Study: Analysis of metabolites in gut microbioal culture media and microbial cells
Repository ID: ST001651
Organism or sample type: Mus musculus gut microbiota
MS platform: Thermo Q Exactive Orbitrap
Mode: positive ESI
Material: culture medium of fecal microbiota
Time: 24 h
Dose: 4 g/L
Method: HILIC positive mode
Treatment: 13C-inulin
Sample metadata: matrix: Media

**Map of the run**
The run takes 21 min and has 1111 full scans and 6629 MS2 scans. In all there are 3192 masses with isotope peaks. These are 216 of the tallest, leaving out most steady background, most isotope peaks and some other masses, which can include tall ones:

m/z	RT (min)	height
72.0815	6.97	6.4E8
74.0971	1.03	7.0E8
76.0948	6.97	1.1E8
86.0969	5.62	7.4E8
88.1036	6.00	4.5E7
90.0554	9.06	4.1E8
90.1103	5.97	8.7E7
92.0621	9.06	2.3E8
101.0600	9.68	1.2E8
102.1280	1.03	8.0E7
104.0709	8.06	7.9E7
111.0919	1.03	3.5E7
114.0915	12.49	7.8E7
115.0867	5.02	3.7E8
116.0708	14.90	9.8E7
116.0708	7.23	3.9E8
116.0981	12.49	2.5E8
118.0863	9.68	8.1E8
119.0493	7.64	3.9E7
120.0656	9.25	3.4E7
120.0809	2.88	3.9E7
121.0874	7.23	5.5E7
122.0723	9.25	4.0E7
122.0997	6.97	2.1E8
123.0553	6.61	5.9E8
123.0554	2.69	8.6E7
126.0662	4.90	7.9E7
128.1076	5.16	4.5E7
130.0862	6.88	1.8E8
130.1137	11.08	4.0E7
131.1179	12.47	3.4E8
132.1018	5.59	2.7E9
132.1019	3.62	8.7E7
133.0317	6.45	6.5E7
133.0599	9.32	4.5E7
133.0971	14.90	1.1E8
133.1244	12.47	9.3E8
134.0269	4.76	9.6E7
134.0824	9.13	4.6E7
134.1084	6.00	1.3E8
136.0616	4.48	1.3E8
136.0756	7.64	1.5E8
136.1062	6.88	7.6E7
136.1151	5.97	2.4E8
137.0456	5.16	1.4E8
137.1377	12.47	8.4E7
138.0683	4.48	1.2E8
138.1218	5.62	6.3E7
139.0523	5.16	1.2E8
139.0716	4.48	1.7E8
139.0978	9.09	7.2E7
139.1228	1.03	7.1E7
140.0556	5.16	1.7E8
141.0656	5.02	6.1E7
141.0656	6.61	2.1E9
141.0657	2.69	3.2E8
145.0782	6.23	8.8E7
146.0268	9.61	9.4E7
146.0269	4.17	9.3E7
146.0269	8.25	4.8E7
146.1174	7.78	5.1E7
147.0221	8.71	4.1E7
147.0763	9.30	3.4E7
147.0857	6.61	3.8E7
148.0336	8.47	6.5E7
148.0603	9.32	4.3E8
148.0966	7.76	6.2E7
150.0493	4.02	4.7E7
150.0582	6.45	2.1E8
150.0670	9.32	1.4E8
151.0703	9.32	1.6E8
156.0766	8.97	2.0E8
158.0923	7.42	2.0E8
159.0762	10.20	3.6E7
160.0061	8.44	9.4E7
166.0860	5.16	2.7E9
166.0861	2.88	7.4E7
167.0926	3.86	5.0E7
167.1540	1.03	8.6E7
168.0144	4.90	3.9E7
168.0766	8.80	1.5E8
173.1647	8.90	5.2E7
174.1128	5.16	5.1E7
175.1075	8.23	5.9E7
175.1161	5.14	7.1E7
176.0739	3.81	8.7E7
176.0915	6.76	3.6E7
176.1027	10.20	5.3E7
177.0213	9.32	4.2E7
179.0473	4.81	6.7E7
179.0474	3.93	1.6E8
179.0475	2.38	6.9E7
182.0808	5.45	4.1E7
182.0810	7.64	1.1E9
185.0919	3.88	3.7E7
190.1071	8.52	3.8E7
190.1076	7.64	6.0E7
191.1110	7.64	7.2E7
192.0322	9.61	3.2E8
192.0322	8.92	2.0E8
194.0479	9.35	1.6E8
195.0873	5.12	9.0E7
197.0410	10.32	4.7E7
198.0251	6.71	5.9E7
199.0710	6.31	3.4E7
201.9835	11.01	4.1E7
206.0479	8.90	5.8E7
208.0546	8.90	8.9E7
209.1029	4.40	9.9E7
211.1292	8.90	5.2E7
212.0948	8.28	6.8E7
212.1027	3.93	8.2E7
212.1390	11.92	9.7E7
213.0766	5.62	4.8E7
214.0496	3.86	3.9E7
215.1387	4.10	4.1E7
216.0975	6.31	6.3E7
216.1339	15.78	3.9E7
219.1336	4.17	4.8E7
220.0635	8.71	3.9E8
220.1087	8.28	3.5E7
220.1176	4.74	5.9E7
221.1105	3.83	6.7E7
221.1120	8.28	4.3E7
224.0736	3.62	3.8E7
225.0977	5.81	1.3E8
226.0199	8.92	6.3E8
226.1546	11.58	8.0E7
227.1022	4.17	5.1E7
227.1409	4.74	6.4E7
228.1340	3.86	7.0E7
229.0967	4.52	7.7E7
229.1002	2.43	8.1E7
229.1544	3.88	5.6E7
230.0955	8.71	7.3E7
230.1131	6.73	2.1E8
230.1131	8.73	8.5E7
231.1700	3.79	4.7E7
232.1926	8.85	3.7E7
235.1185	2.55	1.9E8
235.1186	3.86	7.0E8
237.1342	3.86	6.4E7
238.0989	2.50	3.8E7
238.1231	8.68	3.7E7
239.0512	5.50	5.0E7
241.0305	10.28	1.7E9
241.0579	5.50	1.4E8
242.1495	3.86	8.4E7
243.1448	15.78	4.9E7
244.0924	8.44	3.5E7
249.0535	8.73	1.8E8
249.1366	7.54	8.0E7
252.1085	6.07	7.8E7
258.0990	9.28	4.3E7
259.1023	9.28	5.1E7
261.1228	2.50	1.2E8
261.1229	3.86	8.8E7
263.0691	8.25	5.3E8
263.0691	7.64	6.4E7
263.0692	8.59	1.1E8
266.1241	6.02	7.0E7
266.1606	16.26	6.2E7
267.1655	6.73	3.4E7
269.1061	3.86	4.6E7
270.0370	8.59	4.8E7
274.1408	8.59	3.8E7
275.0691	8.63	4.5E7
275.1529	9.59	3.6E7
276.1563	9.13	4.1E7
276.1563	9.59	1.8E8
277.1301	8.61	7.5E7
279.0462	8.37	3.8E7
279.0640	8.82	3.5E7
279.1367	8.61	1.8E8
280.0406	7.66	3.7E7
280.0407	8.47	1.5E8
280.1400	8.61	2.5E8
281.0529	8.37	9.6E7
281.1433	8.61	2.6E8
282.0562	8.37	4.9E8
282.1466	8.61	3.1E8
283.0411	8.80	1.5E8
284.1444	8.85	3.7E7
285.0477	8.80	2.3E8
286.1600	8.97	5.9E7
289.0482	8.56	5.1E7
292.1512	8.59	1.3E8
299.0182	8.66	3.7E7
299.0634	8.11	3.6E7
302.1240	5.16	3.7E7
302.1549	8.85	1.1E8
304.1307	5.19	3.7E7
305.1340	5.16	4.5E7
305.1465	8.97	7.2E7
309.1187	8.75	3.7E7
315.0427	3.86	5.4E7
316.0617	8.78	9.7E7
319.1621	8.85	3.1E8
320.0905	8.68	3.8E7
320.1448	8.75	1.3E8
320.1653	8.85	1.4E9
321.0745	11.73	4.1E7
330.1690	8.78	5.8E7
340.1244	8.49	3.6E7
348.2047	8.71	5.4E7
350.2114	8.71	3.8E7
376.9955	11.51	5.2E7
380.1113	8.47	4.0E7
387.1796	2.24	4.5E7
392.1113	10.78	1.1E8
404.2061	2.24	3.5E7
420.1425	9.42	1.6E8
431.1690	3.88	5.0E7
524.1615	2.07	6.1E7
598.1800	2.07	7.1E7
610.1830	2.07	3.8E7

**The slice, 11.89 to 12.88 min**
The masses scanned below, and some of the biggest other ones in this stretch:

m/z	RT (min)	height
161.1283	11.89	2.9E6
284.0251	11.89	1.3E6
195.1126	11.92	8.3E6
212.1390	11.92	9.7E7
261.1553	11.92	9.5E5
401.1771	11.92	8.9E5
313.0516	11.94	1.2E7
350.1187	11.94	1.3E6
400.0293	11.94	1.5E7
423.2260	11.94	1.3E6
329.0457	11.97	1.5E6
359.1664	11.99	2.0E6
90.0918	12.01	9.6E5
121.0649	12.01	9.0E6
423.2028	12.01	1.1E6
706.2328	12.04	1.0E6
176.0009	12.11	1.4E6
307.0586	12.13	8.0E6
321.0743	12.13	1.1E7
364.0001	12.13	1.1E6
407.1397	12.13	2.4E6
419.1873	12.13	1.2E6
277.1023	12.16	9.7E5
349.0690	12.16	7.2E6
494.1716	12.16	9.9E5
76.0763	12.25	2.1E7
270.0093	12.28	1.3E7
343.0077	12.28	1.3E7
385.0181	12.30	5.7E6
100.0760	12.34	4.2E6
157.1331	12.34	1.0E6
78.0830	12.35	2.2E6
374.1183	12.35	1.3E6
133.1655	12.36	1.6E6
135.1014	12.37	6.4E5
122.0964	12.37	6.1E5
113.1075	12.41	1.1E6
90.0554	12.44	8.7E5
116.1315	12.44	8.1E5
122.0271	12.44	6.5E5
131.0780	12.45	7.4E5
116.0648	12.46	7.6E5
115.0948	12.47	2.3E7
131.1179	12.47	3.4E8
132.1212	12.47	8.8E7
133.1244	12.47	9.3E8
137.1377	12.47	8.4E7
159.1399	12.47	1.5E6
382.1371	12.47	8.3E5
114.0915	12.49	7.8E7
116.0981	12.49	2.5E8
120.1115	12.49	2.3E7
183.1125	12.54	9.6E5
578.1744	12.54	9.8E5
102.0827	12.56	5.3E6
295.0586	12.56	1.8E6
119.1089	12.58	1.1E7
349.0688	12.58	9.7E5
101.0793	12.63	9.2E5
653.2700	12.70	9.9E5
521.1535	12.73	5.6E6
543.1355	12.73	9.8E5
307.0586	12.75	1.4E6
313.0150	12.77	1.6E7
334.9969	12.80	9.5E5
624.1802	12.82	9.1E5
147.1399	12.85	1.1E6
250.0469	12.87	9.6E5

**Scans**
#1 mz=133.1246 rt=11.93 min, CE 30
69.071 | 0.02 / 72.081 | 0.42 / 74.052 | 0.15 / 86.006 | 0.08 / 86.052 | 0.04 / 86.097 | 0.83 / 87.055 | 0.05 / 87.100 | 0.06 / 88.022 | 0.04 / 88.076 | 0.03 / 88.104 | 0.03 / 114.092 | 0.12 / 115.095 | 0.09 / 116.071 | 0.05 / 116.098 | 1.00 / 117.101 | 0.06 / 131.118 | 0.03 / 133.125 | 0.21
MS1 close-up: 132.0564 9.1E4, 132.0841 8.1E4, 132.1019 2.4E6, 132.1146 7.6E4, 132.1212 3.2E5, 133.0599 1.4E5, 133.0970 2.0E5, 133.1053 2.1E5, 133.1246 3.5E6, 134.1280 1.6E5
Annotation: Best ion formula, uncertain: C6H15N2O+. The selected precursor is its M+2 isotope peak. (p = 0.86)

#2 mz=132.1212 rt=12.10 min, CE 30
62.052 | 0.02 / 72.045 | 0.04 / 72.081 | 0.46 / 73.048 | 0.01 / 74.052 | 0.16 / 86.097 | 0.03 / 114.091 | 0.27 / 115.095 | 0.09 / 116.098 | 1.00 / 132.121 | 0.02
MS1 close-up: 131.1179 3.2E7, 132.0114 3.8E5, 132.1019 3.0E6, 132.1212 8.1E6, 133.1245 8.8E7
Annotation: The ion is C6H15N2O+. The selected precursor is its M+1 isotope peak.

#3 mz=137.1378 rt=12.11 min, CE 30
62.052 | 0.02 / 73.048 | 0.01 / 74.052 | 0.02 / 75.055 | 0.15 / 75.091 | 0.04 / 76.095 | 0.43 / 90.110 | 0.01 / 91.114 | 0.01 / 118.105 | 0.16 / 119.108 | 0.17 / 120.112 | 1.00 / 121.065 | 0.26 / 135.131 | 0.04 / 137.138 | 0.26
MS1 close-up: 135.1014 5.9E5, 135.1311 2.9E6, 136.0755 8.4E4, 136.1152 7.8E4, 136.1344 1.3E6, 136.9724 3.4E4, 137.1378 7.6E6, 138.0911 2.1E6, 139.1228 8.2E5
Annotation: Neutral losses: NH3 to 120.112. No formula scored well. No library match.

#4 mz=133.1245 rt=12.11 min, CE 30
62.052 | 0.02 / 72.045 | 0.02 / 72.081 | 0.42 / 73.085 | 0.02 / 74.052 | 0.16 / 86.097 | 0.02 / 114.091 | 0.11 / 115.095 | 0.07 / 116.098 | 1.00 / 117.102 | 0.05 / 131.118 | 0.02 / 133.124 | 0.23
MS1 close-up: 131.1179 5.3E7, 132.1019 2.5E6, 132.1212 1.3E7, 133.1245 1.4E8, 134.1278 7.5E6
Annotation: The ion is C6H15N2O+. The selected precursor is its M+2 isotope peak.

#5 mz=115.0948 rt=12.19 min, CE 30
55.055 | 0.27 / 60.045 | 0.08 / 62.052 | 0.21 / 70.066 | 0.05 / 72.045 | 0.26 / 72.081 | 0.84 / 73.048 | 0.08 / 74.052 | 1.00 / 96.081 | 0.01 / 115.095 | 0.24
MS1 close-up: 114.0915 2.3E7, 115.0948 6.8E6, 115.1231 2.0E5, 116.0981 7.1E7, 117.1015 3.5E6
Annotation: Best ion formula, uncertain: C6H12NO+. The selected precursor is its M+1 isotope peak. (p = 0.84)

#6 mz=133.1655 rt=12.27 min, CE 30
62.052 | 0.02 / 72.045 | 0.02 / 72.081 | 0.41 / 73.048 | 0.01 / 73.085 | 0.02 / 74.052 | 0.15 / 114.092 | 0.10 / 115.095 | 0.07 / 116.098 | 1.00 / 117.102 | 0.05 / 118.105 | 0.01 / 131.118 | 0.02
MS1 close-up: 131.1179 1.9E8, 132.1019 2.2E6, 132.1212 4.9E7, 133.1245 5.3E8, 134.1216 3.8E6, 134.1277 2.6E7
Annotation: No formula scored well. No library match. The spectrum may be mixed.

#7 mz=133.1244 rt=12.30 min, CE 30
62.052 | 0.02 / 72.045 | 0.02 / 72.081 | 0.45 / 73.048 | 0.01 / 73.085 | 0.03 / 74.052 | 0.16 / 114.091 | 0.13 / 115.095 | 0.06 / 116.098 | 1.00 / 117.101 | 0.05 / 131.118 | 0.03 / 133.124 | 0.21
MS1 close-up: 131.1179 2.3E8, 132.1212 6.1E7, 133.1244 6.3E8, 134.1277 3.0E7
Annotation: The ion is C6H15N2O+. The selected precursor is its M+2 isotope peak.

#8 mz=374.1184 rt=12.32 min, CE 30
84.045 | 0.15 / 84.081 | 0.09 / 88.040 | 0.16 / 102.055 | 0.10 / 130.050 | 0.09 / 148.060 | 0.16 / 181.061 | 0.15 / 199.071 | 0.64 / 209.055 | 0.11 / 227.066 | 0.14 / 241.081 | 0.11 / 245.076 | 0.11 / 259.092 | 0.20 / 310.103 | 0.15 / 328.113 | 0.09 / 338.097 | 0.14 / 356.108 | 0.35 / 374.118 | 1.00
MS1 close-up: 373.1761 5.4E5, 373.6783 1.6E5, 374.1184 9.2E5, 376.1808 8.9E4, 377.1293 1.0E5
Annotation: Best ion formula, uncertain: C14H20N3O9+. (p = 0.79).
Peak assignments:
  84.045 C4H6NO+
  84.081 C5H10N+
  88.040 C3H6NO2+
  102.055 C4H8NO2+
  130.050 C5H8NO3+
  148.060 C5H10NO4+
  181.061 C8H9N2O3+
  199.071 C8H11N2O4+
  209.055 C9H9N2O4+
  227.066 C9H11N2O5+
  241.081 C10H13N2O5+
  245.076 C9H13N2O6+
  259.092 C10H15N2O6+
  310.103 C13H16N3O6+
  328.113 C13H18N3O7+
  356.108 C14H18N3O8+
  374.118 C14H20N3O9+ precursor

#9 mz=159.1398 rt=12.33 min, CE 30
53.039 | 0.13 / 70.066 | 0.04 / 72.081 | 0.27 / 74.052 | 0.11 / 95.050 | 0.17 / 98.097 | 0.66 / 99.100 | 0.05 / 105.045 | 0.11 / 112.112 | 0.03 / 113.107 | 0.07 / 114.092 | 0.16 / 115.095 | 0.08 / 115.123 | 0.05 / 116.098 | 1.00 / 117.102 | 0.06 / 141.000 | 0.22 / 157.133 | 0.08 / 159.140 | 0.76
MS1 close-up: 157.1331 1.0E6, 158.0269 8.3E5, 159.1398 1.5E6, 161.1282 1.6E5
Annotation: No formula scored well. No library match.

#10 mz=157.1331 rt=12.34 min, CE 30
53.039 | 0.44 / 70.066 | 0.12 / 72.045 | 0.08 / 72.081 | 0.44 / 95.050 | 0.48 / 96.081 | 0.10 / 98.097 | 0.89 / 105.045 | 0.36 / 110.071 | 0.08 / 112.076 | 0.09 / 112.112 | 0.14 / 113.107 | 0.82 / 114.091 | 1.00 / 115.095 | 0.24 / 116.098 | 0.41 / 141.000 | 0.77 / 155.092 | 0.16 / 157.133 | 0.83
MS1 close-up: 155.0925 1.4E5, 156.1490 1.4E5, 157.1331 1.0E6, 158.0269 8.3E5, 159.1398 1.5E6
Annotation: Ion C8H17N2O+, likely [M+H]+ of C8H16N2O; structure open. (p = 0.73).
Peak assignments:
  53.039 C4H5+
  70.066 C4H8N+
  72.045 C3H6NO+
  72.081 C4H10N+
  96.081 C6H10N+
  98.097 C6H12N+
  112.076 C6H10NO+
  112.112 C7H14N+
  113.107 C6H13N2+
  114.091 C6H12NO+
  157.133 C8H17N2O+ precursor

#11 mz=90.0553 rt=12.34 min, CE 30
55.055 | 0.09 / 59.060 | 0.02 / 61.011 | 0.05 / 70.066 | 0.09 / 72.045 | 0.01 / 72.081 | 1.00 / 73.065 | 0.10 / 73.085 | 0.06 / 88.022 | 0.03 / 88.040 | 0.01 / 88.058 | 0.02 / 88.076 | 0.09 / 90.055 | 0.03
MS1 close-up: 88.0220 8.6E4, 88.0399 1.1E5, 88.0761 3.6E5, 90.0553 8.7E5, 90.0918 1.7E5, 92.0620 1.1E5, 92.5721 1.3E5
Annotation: The ion is C3H8NO2+. Much of the strong signal is not assigned to this ion.

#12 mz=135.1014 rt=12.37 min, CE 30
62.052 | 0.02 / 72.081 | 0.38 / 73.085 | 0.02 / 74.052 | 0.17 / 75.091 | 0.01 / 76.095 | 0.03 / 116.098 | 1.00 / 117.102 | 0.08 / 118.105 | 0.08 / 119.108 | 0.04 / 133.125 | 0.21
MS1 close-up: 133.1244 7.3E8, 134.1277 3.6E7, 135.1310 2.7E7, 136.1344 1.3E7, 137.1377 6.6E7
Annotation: Ion C6H15O3+, likely [M+H]+ of C6H14O3; structure open. Much of the strong signal is not assigned to this ion. The spectrum may be mixed.

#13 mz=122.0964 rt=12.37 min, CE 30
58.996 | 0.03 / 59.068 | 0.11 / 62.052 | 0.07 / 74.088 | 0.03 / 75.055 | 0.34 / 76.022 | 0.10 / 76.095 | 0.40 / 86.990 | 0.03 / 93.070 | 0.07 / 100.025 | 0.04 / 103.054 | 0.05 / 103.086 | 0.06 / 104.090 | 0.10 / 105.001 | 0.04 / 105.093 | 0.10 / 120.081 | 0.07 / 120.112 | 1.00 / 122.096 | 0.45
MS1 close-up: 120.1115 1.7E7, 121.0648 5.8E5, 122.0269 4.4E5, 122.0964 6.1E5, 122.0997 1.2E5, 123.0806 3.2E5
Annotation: Best ion formula, uncertain: C8H12N+. This scan alone may not settle the call. Much of the strong signal is not assigned to this ion.

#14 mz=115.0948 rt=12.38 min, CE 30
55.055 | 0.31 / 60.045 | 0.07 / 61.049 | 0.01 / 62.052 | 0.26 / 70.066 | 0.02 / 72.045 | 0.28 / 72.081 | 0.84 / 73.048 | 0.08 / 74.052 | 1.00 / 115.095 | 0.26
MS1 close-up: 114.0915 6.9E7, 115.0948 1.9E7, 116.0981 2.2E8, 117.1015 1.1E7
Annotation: Ion C6H12NO+, likely [M+H]+ of C6H11NO; structure open. The selected precursor is its M+1 isotope peak. (p = 0.77)

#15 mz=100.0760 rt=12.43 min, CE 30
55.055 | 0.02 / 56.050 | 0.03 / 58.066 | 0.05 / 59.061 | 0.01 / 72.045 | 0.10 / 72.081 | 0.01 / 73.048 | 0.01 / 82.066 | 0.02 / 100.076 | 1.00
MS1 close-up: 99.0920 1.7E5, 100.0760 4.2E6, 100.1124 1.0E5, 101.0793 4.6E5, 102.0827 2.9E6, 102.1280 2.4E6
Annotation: The ion is C5H10NO+. (p = 0.99).
Peak assignments:
  55.055 C4H7+
  56.050 C3H6N+
  58.066 C3H8N+
  72.045 C3H6NO+
  72.081 C4H10N+
  82.066 C5H8N+
  100.076 C5H10NO+ precursor

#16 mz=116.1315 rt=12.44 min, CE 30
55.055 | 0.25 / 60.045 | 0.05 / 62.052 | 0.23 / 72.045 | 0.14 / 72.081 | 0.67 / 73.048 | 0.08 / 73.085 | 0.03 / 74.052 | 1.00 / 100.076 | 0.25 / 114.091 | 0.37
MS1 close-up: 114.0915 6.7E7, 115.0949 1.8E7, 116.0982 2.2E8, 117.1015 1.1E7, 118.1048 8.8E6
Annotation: Low-mass fragments fit 72.081 C4H10N+. No formula scored well. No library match. The spectrum may be mixed.

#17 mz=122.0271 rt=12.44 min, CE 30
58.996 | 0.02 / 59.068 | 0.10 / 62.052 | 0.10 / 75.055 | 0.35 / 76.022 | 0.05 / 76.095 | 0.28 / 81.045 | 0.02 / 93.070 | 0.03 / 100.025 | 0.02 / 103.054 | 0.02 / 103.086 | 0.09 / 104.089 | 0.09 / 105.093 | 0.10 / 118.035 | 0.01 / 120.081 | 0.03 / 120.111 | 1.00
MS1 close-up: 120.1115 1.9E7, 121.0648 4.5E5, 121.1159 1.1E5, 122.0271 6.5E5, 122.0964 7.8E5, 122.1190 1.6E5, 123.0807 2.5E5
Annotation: The ion is C3H8NO2S+. Possibly formed in the source. Much of the strong signal is not assigned to this ion. The spectrum may be mixed.

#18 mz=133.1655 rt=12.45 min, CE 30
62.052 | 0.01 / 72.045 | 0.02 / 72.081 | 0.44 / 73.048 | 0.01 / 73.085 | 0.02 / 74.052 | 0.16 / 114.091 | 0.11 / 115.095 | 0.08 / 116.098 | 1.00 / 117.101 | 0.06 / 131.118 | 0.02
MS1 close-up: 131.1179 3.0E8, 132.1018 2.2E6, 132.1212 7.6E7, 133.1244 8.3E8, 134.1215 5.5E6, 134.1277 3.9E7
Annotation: No formula scored well. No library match. The spectrum may be mixed.

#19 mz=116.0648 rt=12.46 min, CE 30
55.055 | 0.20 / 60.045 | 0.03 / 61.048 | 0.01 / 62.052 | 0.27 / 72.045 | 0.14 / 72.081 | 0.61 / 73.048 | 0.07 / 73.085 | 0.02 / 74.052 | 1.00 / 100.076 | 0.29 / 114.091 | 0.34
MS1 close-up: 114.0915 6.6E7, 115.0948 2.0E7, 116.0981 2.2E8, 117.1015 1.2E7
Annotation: No formula scored well. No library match. The spectrum may be mixed.

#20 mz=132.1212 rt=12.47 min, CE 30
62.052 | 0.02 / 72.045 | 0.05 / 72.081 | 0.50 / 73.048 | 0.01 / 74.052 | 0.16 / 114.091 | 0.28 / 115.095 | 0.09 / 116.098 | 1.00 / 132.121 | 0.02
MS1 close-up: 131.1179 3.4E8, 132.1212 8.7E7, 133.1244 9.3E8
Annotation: The ion is C6H15N2O+. The selected precursor is its M+1 isotope peak.

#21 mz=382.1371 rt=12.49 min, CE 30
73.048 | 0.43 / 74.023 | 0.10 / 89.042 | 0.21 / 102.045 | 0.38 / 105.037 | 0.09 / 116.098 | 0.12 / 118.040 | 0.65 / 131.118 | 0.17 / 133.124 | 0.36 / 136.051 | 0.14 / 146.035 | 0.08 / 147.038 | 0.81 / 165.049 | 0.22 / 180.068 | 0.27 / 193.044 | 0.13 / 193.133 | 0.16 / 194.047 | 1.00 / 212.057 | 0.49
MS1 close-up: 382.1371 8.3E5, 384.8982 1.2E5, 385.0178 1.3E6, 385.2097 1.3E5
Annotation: Low-mass fragments fit 131.118 C6H15N2O+, 118.040 C6H4N3+, 74.023 C2H4NO2+. No formula scored well. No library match.

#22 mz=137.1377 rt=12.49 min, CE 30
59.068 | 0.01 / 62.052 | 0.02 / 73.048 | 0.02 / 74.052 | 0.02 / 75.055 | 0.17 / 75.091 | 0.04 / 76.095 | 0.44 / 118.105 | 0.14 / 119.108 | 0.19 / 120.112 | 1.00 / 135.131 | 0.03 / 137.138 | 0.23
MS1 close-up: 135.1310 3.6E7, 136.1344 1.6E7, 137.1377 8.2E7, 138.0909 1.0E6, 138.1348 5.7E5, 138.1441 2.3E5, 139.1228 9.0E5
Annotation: Neutral losses: NH3 to 120.112. No formula scored well. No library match.

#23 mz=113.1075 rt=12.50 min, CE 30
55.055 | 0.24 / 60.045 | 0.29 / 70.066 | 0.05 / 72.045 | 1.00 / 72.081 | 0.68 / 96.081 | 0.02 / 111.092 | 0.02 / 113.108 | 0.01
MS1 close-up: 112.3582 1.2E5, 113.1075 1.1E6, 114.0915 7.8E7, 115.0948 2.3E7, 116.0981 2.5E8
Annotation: The ion is C6H13N2+. Much of the strong signal is not assigned to this ion.

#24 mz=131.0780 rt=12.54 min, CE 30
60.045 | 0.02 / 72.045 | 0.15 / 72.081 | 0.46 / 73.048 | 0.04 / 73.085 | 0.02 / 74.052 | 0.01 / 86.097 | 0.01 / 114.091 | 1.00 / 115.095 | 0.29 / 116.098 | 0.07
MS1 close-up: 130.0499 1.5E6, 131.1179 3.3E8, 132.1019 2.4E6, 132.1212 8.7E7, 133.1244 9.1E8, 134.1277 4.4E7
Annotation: Low-mass fragments fit 72.081 C4H10N+. No formula scored well. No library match. The spectrum may be mixed.

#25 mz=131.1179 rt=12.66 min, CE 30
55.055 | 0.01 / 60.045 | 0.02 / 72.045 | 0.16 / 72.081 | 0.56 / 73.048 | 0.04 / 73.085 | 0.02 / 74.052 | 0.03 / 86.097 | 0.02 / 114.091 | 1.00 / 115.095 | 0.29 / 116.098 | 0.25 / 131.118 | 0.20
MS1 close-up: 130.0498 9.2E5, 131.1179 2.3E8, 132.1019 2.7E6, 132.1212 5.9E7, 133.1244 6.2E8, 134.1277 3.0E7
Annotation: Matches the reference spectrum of N-acetylputrescine. Formula C6H14N2O, ion [M+H]+, structure CC(=O)NCCCCN. Belongs to Organic acids and derivatives / Carboximidic acids and derivatives.
Peak assignments:
  55.055 C4H7+
  60.045 C2H6NO+
  72.045 C3H6NO+
  72.081 C4H10N+ (piece *CCCCN)
  114.091 C6H12NO+
  131.118 C6H15N2O+ precursor

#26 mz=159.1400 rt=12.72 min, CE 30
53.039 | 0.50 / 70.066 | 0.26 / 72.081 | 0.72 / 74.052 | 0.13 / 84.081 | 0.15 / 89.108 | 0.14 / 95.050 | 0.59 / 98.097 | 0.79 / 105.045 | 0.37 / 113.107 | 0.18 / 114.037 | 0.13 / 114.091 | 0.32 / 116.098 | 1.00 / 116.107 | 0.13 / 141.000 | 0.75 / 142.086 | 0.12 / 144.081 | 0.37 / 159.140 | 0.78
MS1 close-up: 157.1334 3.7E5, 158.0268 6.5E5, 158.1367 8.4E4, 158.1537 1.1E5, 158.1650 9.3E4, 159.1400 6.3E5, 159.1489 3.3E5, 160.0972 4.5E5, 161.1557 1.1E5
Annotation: Best ion formula, uncertain: C8H17N2O+. The selected precursor is its M+2 isotope peak.

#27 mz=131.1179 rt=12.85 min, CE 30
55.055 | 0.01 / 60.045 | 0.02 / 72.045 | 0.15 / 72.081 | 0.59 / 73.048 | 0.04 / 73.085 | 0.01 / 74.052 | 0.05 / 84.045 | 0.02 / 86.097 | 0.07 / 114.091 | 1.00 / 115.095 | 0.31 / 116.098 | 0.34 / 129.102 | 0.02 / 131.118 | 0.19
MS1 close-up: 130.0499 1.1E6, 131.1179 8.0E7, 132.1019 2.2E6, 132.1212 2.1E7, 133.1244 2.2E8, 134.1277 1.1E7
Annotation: Neutral formula C6H14N2O ([M+H]+); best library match N-acetylputrescine, SMILES C(C)(=O)NCCCCN.
Peak assignments:
  55.055 C4H7+
  60.045 C2H6NO+
  72.045 C3H6NO+
  72.081 C4H10N+ (piece *CCCCN)
  114.091 C6H12NO+
  131.118 C6H15N2O+ precursor

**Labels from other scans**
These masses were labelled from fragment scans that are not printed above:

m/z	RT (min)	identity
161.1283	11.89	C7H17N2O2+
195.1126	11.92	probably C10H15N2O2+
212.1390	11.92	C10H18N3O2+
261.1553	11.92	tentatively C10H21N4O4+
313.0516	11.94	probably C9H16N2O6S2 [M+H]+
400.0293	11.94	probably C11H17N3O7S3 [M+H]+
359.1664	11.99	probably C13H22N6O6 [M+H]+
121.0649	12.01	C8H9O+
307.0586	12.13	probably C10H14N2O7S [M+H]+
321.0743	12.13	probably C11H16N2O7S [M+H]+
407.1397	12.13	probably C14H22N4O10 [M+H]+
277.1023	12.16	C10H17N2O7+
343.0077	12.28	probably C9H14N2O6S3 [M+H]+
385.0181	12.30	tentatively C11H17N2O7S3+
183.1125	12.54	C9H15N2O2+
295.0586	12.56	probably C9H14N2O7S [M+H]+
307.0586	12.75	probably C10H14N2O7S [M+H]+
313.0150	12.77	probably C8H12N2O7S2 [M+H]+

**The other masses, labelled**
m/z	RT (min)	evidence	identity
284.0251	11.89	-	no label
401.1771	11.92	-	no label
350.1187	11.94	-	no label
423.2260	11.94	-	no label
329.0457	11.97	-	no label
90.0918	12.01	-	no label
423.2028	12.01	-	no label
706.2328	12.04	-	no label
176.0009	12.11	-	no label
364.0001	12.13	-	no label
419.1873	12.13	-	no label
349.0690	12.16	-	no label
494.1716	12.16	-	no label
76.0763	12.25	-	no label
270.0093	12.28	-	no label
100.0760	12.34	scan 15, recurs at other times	C5H10NO+ (perhaps background, or a peak's tail)
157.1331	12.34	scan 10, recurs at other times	probably C8H16N2O [M+H]+ (perhaps background, or a peak's tail)
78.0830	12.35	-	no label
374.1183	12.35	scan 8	tentatively C14H20N3O9+
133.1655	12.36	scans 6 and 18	no label
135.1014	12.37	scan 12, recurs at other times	probably C6H14O3 [M+H]+ (the spectrum may be mixed) (perhaps background, or a peak's tail)
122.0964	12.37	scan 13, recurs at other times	tentatively C8H12N+ (the spectrum may be mixed) (perhaps background, or a peak's tail)
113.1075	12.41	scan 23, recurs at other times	probably C6H13N2+ (the spectrum may be mixed) (perhaps background, or a peak's tail)
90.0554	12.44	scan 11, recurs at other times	probably C3H8NO2+ (the spectrum may be mixed) (perhaps background, or a peak's tail)
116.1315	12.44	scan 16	no label
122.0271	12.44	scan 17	probably C3H8NO2S+ (the spectrum may be mixed)
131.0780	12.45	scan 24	no label
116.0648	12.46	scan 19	no label
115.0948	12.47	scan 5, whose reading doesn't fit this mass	no label
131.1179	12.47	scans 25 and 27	putatively N-acetylputrescine, C6H14N2O [M+H]+
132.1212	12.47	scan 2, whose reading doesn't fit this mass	no label
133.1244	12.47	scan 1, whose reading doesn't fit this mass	no label
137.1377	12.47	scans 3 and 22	no label
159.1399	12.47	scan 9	no label
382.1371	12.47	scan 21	no label
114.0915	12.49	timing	probably [M+H-NH3]+ of the molecule that gives 131.1179 (putatively N-acetylputrescine)
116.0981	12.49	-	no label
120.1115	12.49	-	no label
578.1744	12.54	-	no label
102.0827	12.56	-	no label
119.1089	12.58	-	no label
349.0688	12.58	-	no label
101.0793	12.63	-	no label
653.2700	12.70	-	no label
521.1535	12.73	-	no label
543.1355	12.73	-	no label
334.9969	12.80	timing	probably [M+Na]+ of the molecule that gives 313.0150 (C8H12N2O7S2)
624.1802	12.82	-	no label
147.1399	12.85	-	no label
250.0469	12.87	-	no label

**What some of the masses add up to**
- At 12.47 min, 2 masses probably come from one molecule, putatively N-acetylputrescine (C6H14N2O): 131.1179 [M+H]+ and 114.0915 [M+H-NH3]+.
- At 12.77 min, 2 masses probably come from one molecule, C8H12N2O7S2: 313.0150 [M+H]+ and 334.9969 [M+Na]+.